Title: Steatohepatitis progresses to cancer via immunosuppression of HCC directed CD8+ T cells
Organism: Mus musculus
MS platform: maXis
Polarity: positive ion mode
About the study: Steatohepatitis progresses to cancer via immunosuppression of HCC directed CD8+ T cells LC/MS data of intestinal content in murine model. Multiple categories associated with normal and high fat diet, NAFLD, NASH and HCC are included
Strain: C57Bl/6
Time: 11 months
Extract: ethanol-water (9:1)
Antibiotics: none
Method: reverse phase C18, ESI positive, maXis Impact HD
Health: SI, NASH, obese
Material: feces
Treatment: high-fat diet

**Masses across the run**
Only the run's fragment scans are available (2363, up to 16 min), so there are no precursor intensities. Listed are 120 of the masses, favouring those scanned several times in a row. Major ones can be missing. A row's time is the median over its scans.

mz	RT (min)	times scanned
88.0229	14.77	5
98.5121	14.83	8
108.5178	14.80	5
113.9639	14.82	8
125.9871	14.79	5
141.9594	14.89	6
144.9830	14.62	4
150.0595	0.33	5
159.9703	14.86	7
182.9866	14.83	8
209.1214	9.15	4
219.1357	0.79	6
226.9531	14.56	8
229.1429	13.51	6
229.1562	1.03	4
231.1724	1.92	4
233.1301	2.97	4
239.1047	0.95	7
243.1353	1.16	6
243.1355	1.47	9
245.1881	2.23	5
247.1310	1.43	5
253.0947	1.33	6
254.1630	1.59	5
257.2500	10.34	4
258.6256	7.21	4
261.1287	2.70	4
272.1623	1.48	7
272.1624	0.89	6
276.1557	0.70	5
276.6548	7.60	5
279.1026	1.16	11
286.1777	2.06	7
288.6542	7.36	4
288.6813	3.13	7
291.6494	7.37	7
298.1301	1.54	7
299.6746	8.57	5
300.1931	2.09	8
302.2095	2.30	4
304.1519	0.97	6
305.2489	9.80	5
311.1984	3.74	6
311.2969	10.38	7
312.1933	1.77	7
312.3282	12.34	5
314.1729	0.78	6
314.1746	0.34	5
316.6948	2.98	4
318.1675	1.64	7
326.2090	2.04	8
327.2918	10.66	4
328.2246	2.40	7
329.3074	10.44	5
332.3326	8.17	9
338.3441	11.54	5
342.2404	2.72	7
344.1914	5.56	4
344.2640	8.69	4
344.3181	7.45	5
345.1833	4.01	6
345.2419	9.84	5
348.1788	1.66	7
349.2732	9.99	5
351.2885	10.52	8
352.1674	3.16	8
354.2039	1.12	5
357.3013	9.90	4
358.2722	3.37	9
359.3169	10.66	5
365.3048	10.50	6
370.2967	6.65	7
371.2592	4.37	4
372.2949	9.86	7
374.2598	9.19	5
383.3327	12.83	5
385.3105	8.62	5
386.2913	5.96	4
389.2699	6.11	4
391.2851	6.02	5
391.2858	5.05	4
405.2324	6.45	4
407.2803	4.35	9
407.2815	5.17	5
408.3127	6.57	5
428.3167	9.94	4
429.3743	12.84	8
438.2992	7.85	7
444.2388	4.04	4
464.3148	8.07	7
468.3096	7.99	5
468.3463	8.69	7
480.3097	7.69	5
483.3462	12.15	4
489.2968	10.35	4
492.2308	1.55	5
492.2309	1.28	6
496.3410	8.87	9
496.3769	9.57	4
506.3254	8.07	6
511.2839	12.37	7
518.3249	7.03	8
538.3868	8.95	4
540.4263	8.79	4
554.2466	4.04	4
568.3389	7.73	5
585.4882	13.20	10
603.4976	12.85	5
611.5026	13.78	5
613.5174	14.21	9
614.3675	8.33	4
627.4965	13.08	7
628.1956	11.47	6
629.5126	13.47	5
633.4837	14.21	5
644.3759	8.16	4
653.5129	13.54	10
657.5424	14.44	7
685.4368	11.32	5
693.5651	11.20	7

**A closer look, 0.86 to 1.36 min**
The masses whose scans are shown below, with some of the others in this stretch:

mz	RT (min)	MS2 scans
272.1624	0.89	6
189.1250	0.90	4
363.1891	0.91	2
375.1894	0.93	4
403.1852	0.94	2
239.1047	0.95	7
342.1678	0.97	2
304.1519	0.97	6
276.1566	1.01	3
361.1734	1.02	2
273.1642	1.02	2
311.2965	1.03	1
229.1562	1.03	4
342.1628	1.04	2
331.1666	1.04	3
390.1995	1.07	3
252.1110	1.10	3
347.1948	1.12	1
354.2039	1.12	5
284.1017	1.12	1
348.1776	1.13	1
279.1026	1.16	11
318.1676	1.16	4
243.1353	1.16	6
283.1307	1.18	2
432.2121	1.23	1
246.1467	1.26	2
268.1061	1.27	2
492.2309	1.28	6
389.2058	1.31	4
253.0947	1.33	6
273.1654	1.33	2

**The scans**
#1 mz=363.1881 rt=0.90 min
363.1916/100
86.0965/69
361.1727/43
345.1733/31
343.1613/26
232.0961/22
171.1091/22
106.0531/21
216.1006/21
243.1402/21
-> Low-mass fragments fit 86.0965 C5H12N+. Often a marker: 86.0965 (leucine or isoleucine immonium); isomers are possible. No confident formula. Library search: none.

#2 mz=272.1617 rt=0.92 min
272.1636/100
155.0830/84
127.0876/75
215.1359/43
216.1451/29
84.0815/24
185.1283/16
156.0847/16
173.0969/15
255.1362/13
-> Ion formula probably C12H22N3O4+. This scan alone may not settle the call.
Peak assignments:
84.0815: C5H10N+
127.0876: C6H11N2O+
155.0830: C7H11N2O2+
185.1283: C9H17N2O2+ (C3H5NO2 lost)
255.1362: C12H19N2O4+ (NH3 lost)
272.1636: C12H22N3O4+ (precursor)

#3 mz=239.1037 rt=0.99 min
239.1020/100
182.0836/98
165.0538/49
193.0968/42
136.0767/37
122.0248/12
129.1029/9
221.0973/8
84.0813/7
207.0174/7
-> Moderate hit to Gly-Tyr, NCC(=O)NC(Cc1ccc(O)cc1)C(=O)O; C11H14N2O4 as [M+H]+. The formula is firmer than the structure.
Peak assignments:
136.0767: C8H10NO+
165.0538: C9H9O3+ (C2H6N2O lost)
182.0836: C9H12NO3+ (C2H3NO lost)
193.0968: C10H13N2O2+ (CH2O2 lost)
239.1020: C11H15N2O4+ (precursor)

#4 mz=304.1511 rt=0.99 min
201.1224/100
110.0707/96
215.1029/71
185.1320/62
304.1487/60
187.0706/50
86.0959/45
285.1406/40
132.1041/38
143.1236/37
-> Ion formula probably C12H22N3O6+. This scan alone may not settle the call.
Peak assignments:
86.0959: C5H12N+
110.0707: C5H8N3+
132.1041: C6H14NO2+
187.0706: C7H11N2O4+
201.1224: C9H17N2O3+
215.1029: C9H15N2O4+ (C3H7NO2 lost)
304.1487: C12H22N3O6+ (precursor)

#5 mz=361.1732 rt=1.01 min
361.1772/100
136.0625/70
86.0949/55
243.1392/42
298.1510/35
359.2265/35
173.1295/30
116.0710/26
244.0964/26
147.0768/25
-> Low-mass fragments fit 116.0710 C5H10NO2+, 86.0949 C5H12N+. Often a marker: 86.0949 (leucine or isoleucine immonium); isomers are possible. No confident formula. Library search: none.

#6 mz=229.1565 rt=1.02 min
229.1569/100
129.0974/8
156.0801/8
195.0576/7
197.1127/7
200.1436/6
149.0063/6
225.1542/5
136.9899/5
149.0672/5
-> Ion formula probably C11H21N2O3+. This scan alone may not settle the call.

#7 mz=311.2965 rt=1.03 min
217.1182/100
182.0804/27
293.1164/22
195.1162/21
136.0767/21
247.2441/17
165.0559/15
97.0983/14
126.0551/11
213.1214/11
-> Ion formula probably C20H39O2+. This scan alone may not settle the call. Much of the strong signal is not assigned to this ion.

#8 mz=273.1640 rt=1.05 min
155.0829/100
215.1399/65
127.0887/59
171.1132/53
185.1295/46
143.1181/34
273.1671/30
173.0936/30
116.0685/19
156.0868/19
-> Ion formula probably C12H22N3O4+. What was isolated is the M+1 isotope of that ion.

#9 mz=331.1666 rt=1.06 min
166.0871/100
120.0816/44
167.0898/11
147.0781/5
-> Composition C18H23N2O4+; not identified further.
Peak assignments:
120.0816: C8H10N+
147.0781: C5H11N2O3+
166.0871: C9H12NO2+

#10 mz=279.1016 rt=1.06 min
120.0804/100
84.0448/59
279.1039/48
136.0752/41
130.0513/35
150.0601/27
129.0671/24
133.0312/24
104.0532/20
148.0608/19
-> Tentatively gamma-Glutamylmethionine, CSCCC(NC(=O)CCC(N)C(=O)O)C(=O)O or a related isomer (C10H18N2O5S, [M+H]+). Class: Carboxylic acids and derivatives. This scan alone may not settle the call.
Peak assignments:
84.0448: C4H6NO+
104.0532: C4H10NS+
120.0804: C8H10N+
129.0671: C5H9N2O2+
130.0513: C5H8NO3+
133.0312: C5H9O2S+
136.0752: C8H10NO+
148.0608: C5H10NO4+
150.0601: C5H12NO2S+
279.1039: C10H19N2O5S+ (precursor)
Possible structures for C10H18N2O5S [M+H]+ (probability):
gamma-Glutamylmethionine, CSCCC(NC(=O)CCC(N)C(=O)O)C(=O)O (0.36)
CCOC(=O)C(CS)NC(=O)CCC(N)C(=O)O (0.04)
not listed (0.60)

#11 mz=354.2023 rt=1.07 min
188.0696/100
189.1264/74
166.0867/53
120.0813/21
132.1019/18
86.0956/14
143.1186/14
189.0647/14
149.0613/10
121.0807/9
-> Low-mass fragments fit 86.0956 C5H12N+. Candidate ion formulas, none certain: C17H28N3O5+ 0.10. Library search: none.

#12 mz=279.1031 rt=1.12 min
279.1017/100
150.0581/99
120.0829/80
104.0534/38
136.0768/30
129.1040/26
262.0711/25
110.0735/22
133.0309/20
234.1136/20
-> Likely gamma-Glutamylmethionine, CSCCC(NC(=O)CCC(N)C(=O)O)C(=O)O (C10H18N2O5S, [M+H]+). Class: Carboxylic acids and derivatives. This scan alone may not settle the call.
Peak assignments:
104.0534: C4H10NS+
129.1040: C6H13N2O+
133.0309: C5H9O2S+ (*C(CCSC)C(=O)O)
136.0768: C8H10NO+
150.0581: C5H12NO2S+ (*NC(CCSC)C(=O)O)
279.1017: C10H19N2O5S+ (precursor)
Possible structures for C10H18N2O5S [M+H]+ (probability):
gamma-Glutamylmethionine, CSCCC(NC(=O)CCC(N)C(=O)O)C(=O)O (0.73)
not listed (0.27)

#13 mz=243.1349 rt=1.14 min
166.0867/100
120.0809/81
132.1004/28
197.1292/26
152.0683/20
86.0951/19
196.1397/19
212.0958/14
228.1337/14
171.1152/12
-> Ion formula probably C11H19N2O4+.
Peak assignments:
86.0951: C5H12N+
120.0809: C8H10N+
166.0867: C9H12NO2+ (C2H7NO2 lost)
171.1152: C8H15N2O2+ (C3H4O2 lost)
197.1292: C10H17N2O2+ (CH2O2 lost)

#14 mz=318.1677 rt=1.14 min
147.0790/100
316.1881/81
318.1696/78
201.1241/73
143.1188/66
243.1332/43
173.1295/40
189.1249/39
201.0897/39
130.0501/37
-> Ion formula probably C13H24N3O6+. This scan alone may not settle the call.
Peak assignments:
130.0501: C5H8NO3+
143.1188: C7H15N2O+
173.1295: C8H17N2O2+
189.1249: C8H17N2O3+
201.1241: C9H17N2O3+
243.1332: C11H19N2O4+ (C2H5NO2 lost)
318.1696: C13H24N3O6+ (precursor)

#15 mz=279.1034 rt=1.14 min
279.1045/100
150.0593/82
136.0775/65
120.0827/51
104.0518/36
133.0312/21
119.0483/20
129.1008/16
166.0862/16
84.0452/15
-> Likely gamma-Glutamylmethionine, CSCCC(NC(=O)CCC(N)C(=O)O)C(=O)O (C10H18N2O5S, [M+H]+). Class: Carboxylic acids and derivatives. This scan alone may not settle the call.
Peak assignments:
84.0452: C4H6NO+
104.0518: C4H10NS+
119.0483: C8H7O+
129.1008: C6H13N2O+
133.0312: C5H9O2S+ (*C(CCSC)C(=O)O)
136.0775: C8H10NO+
150.0593: C5H12NO2S+ (*NC(CCSC)C(=O)O)
166.0862: C9H12NO2+
279.1045: C10H19N2O5S+ (precursor)
Possible structures for C10H18N2O5S [M+H]+ (probability):
gamma-Glutamylmethionine, CSCCC(NC(=O)CCC(N)C(=O)O)C(=O)O (0.70)
not listed (0.30)

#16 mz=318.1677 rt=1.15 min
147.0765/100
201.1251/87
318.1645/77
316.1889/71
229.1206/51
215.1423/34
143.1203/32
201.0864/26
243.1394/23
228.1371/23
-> Ion formula probably C13H24N3O6+. This scan alone may not settle the call.
Peak assignments:
143.1203: C7H15N2O+
147.0765: C5H11N2O3+
201.0864: C8H13N2O4+
201.1251: C9H17N2O3+
215.1423: C10H19N2O3+
228.1371: C10H18N3O3+ (C3H6O3 lost)
229.1206: C10H17N2O4+ (C3H7NO2 lost)
318.1645: C13H24N3O6+ (precursor)

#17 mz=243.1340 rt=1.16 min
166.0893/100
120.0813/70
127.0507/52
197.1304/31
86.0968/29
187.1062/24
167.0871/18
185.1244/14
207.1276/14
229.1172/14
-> Ion formula probably C11H19N2O4+. This scan alone may not settle the call.
Peak assignments:
86.0968: C5H12N+
120.0813: C8H10N+
127.0507: C5H7N2O2+
187.1062: C8H15N2O3+ (C3H4O lost)
197.1304: C10H17N2O2+ (CH2O2 lost)
229.1172: C10H17N2O4+ (CH2 lost)

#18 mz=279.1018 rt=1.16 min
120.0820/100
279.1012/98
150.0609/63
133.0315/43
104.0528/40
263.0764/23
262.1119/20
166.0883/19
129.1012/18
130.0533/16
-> Likely gamma-Glutamylmethionine, CSCCC(NC(=O)CCC(N)C(=O)O)C(=O)O (C10H18N2O5S, [M+H]+). This scan alone may not settle the call.
Peak assignments:
104.0528: C4H10NS+
120.0820: C8H10N+
129.1012: C6H13N2O+
133.0315: C5H9O2S+ (*C(CCSC)C(=O)O)
279.1012: C10H19N2O5S+ (precursor)
Possible structures for C10H18N2O5S [M+H]+ (probability):
gamma-Glutamylmethionine, CSCCC(NC(=O)CCC(N)C(=O)O)C(=O)O (0.73)
not listed (0.27)

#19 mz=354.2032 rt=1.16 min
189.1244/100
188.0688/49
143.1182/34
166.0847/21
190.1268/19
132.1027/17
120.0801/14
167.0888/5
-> Candidate ion formulas, none certain: C17H28N3O5+ 0.15. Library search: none.

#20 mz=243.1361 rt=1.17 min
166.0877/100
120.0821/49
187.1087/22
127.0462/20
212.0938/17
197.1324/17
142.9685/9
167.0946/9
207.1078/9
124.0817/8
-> Ion formula probably C11H19N2O4+. This scan alone may not settle the call.
Peak assignments:
120.0821: C8H10N+
166.0877: C9H12NO2+ (C2H7NO2 lost)
187.1087: C8H15N2O3+ (C3H4O lost)
212.0938: C10H14NO4+ (CH5N lost)

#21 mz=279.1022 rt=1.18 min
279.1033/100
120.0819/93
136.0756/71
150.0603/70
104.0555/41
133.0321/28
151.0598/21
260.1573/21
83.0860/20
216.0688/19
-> Likely gamma-Glutamylmethionine, CSCCC(NC(=O)CCC(N)C(=O)O)C(=O)O (C10H18N2O5S, [M+H]+). This scan alone may not settle the call.
Peak assignments:
83.0860: C6H11+
120.0819: C8H10N+
133.0321: C5H9O2S+ (*C(CCSC)C(=O)O)
136.0756: C8H10NO+
150.0603: C5H12NO2S+ (*NC(CCSC)C(=O)O)
216.0688: C9H14NO3S+ (CH5NO2 lost)
279.1033: C10H19N2O5S+ (precursor)
Possible structures for C10H18N2O5S [M+H]+ (probability):
gamma-Glutamylmethionine, CSCCC(NC(=O)CCC(N)C(=O)O)C(=O)O (0.73)
not listed (0.27)

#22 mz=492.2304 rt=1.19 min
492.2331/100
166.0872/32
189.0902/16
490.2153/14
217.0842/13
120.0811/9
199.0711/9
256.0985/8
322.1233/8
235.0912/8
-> No confident formula. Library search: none.

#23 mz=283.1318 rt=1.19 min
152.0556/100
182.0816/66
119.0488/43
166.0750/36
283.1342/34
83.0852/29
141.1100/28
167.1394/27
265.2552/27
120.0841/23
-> Low-mass fragments fit 83.0852 C6H11+. No confident formula. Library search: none.

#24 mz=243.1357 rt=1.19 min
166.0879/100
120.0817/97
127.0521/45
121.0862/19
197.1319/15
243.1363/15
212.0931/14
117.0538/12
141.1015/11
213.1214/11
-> Ion formula probably C11H19N2O4+. This scan alone may not settle the call.
Peak assignments:
117.0538: C5H9O3+
120.0817: C8H10N+
127.0521: C5H7N2O2+
141.1015: C7H13N2O+
166.0879: C9H12NO2+ (C2H7NO2 lost)
212.0931: C10H14NO4+ (CH5N lost)
243.1363: C11H19N2O4+ (precursor)

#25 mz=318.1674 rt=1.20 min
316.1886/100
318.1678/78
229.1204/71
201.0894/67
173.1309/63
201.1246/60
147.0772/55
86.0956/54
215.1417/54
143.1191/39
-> Ion formula probably C13H24N3O6+. This scan alone may not settle the call.
Peak assignments:
86.0956: C5H12N+
143.1191: C7H15N2O+
147.0772: C5H11N2O3+
173.1309: C8H17N2O2+
201.0894: C8H13N2O4+
201.1246: C9H17N2O3+
215.1417: C10H19N2O3+
229.1204: C10H17N2O4+ (C3H7NO2 lost)
318.1678: C13H24N3O6+ (precursor)
Possible structures for C13H23N3O6 [M+H]+ (probability):
Ala-Glu-Val, CC(N)C(=O)NC(CCC(=O)O)C(=O)NC(C(=O)O)C(C)C (0.09)
Glu-Ala-Val, CC(NC(=O)C(N)CCC(=O)O)C(=O)NC(C(=O)O)C(C)C (0.04)
not listed (0.87)

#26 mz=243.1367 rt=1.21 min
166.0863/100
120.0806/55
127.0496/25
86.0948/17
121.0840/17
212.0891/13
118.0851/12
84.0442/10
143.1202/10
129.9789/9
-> Ion formula probably C11H19N2O4+. This scan alone may not settle the call.
Peak assignments:
84.0442: C4H6NO+
86.0948: C5H12N+
118.0851: C5H12NO2+
120.0806: C8H10N+
127.0496: C5H7N2O2+
143.1202: C7H15N2O+
166.0863: C9H12NO2+ (C2H7NO2 lost)

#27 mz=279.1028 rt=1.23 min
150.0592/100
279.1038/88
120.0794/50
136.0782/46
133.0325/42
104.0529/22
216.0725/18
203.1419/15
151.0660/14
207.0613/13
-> Tentatively gamma-Glutamylmethionine, CSCCC(NC(=O)CCC(N)C(=O)O)C(=O)O (C10H18N2O5S, [M+H]+). Class: Carboxylic acids and derivatives.
Peak assignments:
104.0529: C4H10NS+
120.0794: C8H10N+
133.0325: C5H9O2S+
136.0782: C5H14NOS+
150.0592: C5H12NO2S+
203.1419: C9H19N2O3+ (CO2S lost)
207.0613: C10H11N2OS+
279.1038: C10H19N2O5S+ (precursor)
Possible structures for C10H18N2O5S [M+H]+ (probability):
gamma-Glutamylmethionine, CSCCC(NC(=O)CCC(N)C(=O)O)C(=O)O (0.62)
not listed (0.38)

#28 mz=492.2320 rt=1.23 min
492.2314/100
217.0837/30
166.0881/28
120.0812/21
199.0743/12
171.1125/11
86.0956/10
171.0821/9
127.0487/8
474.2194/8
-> Mass differences fit H2O to 474.2194. Low-mass fragments fit 86.0956 C5H12N+. Often a marker: 86.0956 (leucine or isoleucine immonium); isomers are possible. No confident formula. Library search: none.

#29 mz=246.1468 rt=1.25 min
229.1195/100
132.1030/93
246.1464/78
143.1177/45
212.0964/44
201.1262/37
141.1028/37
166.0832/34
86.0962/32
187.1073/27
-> Composition C10H20N3O4+; not identified further. Class: Carboxylic acids and derivatives.
Peak assignments:
86.0962: C5H12N+
132.1030: C6H14NO2+
141.1028: C7H13N2O+
143.1177: C7H15N2O+
166.0832: C4H12N3O4+ (C6H8 lost)
187.1073: C8H15N2O3+ (C2H5NO lost)
201.1262: C9H17N2O3+ (CH3NO lost)
229.1195: C10H17N2O4+ (NH3 lost)
246.1464: C10H20N3O4+ (precursor)

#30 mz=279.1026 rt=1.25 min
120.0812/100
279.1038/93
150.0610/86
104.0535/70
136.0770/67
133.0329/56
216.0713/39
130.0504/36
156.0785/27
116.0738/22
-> Tentatively gamma-Glutamylmethionine, CSCCC(NC(=O)CCC(N)C(=O)O)C(=O)O (C10H18N2O5S, [M+H]+). Class: Carboxylic acids and derivatives. This scan alone may not settle the call.
Peak assignments:
104.0535: C4H10NS+
120.0812: C8H10N+
130.0504: C5H8NO3+
133.0329: C5H9O2S+
136.0770: C8H10NO+
216.0713: C9H14NO3S+ (CH5NO2 lost)
279.1038: C10H19N2O5S+ (precursor)
Possible structures for C10H18N2O5S [M+H]+ (probability):
gamma-Glutamylmethionine, CSCCC(NC(=O)CCC(N)C(=O)O)C(=O)O (0.52)
not listed (0.48)

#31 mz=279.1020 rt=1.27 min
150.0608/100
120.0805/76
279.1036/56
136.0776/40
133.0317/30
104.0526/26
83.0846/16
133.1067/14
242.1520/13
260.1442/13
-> Composition C10H19N2O5S+; not identified further. This scan alone may not settle the call.
Peak assignments:
83.0846: C6H11+
104.0526: C4H10NS+
120.0805: C8H10N+
133.0317: C5H9O2S+
133.1067: C7H17S+
136.0776: C8H10NO+
279.1036: C10H19N2O5S+ (precursor)

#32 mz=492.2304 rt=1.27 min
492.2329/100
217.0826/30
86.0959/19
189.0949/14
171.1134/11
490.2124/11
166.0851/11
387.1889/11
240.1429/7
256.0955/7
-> Low-mass fragments fit 86.0959 C5H12N+. Often a marker: 86.0959 (leucine or isoleucine immonium); isomers are possible. Candidate ion formulas, none certain: C25H32F2N3O5+ 0.21. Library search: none.

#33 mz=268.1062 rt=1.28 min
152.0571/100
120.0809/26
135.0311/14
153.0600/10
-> Tentatively 2'-Deoxyguanosine, N=c1nc(O)c2ncn(C3CC(O)C(CO)O3)c2[nH]1 (C10H13N5O4, [M+H]+).
Peak assignments:
120.0809: C8H10N+
135.0311: C5H3N4O+
152.0571: C5H6N5O+
Possible structures for C10H13N5O4 [M+H]+ (probability):
2'-Deoxyguanosine, N=c1nc(O)c2ncn(C3CC(O)C(CO)O3)c2[nH]1 (0.58)
Nc1nc(=O)c2ncn(C3OC(CO)CC3O)c2[nH]1 (0.04)
not listed (0.38)

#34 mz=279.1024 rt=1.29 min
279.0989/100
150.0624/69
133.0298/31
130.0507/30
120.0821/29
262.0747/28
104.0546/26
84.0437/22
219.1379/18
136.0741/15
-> Tentatively gamma-Glutamylmethionine, CSCCC(NC(=O)CCC(N)C(=O)O)C(=O)O (C10H18N2O5S, [M+H]+). Class: Carboxylic acids and derivatives.
Peak assignments:
84.0437: C4H6NO+
104.0546: C4H10NS+
120.0821: C8H10N+
130.0507: C5H8NO3+
133.0298: C8H5O2+
262.0747: C10H16NO5S+ (NH3 lost)
279.0989: C10H19N2O5S+ (precursor)
Possible structures for C10H18N2O5S [M+H]+ (probability):
gamma-Glutamylmethionine, CSCCC(NC(=O)CCC(N)C(=O)O)C(=O)O (0.55)
not listed (0.45)

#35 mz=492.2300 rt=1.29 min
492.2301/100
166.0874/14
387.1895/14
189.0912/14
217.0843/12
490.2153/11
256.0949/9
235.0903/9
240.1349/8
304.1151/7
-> No confident formula. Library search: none.

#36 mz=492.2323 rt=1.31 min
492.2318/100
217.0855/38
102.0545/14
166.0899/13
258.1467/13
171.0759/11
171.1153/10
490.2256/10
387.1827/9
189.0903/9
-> Ion C19H34N5O10+, likely [M+H]+ of C19H33N5O10; structure open. Class: Polypeptides. This scan alone may not settle the call.
Peak assignments:
102.0545: C4H8NO2+
171.0759: C7H11N2O3+
171.1153: C8H15N2O2+
217.0855: C13H13O3+

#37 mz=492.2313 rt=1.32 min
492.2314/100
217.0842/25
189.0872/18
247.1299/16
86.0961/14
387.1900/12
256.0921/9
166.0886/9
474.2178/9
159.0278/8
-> Ion C19H34N5O10+, likely [M+H]+ of C19H33N5O10; structure open. Class: Polypeptides. This scan alone may not settle the call.
Peak assignments:
86.0961: C5H12N+
166.0886: C9H12NO2+
189.0872: C7H13N2O4+
247.1299: C10H19N2O5+
387.1900: C16H27N4O7+
474.2178: C19H32N5O9+ (H2O lost)
492.2314: C19H34N5O10+ (precursor)

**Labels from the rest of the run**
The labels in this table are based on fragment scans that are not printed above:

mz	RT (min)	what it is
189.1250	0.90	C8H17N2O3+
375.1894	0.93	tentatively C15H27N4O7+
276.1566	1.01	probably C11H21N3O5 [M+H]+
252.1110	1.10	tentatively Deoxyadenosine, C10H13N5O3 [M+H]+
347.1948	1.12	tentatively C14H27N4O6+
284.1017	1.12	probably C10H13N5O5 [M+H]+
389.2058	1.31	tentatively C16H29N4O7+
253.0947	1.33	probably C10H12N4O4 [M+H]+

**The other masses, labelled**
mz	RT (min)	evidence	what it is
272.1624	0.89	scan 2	tentatively C12H22N3O4+
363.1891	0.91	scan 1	unlabelled
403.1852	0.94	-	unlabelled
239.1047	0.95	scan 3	tentatively Gly-Tyr or an isomer, C11H14N2O4 [M+H]+
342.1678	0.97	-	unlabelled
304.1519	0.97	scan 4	tentatively C12H22N3O6+
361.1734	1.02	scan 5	unlabelled
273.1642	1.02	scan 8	perhaps an isotope peak of C12H22N3O4+
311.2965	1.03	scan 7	tentatively C20H39O2+ (the spectrum may be mixed)
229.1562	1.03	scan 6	tentatively C11H21N2O3+
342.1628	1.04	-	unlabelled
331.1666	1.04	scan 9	C18H23N2O4+
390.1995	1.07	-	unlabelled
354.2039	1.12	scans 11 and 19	unlabelled
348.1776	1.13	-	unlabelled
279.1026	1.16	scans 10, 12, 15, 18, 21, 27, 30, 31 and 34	likely gamma-Glutamylmethionine, C10H18N2O5S [M+H]+
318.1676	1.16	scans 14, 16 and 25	tentatively C13H24N3O6+
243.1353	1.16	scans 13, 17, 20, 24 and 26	tentatively C11H19N2O4+
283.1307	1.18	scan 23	unlabelled
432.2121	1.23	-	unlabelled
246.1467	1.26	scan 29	C10H20N3O4+
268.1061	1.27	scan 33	tentatively 2'-Deoxyguanosine, C10H13N5O4 [M+H]+
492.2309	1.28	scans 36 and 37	probably C19H33N5O10 [M+H]+
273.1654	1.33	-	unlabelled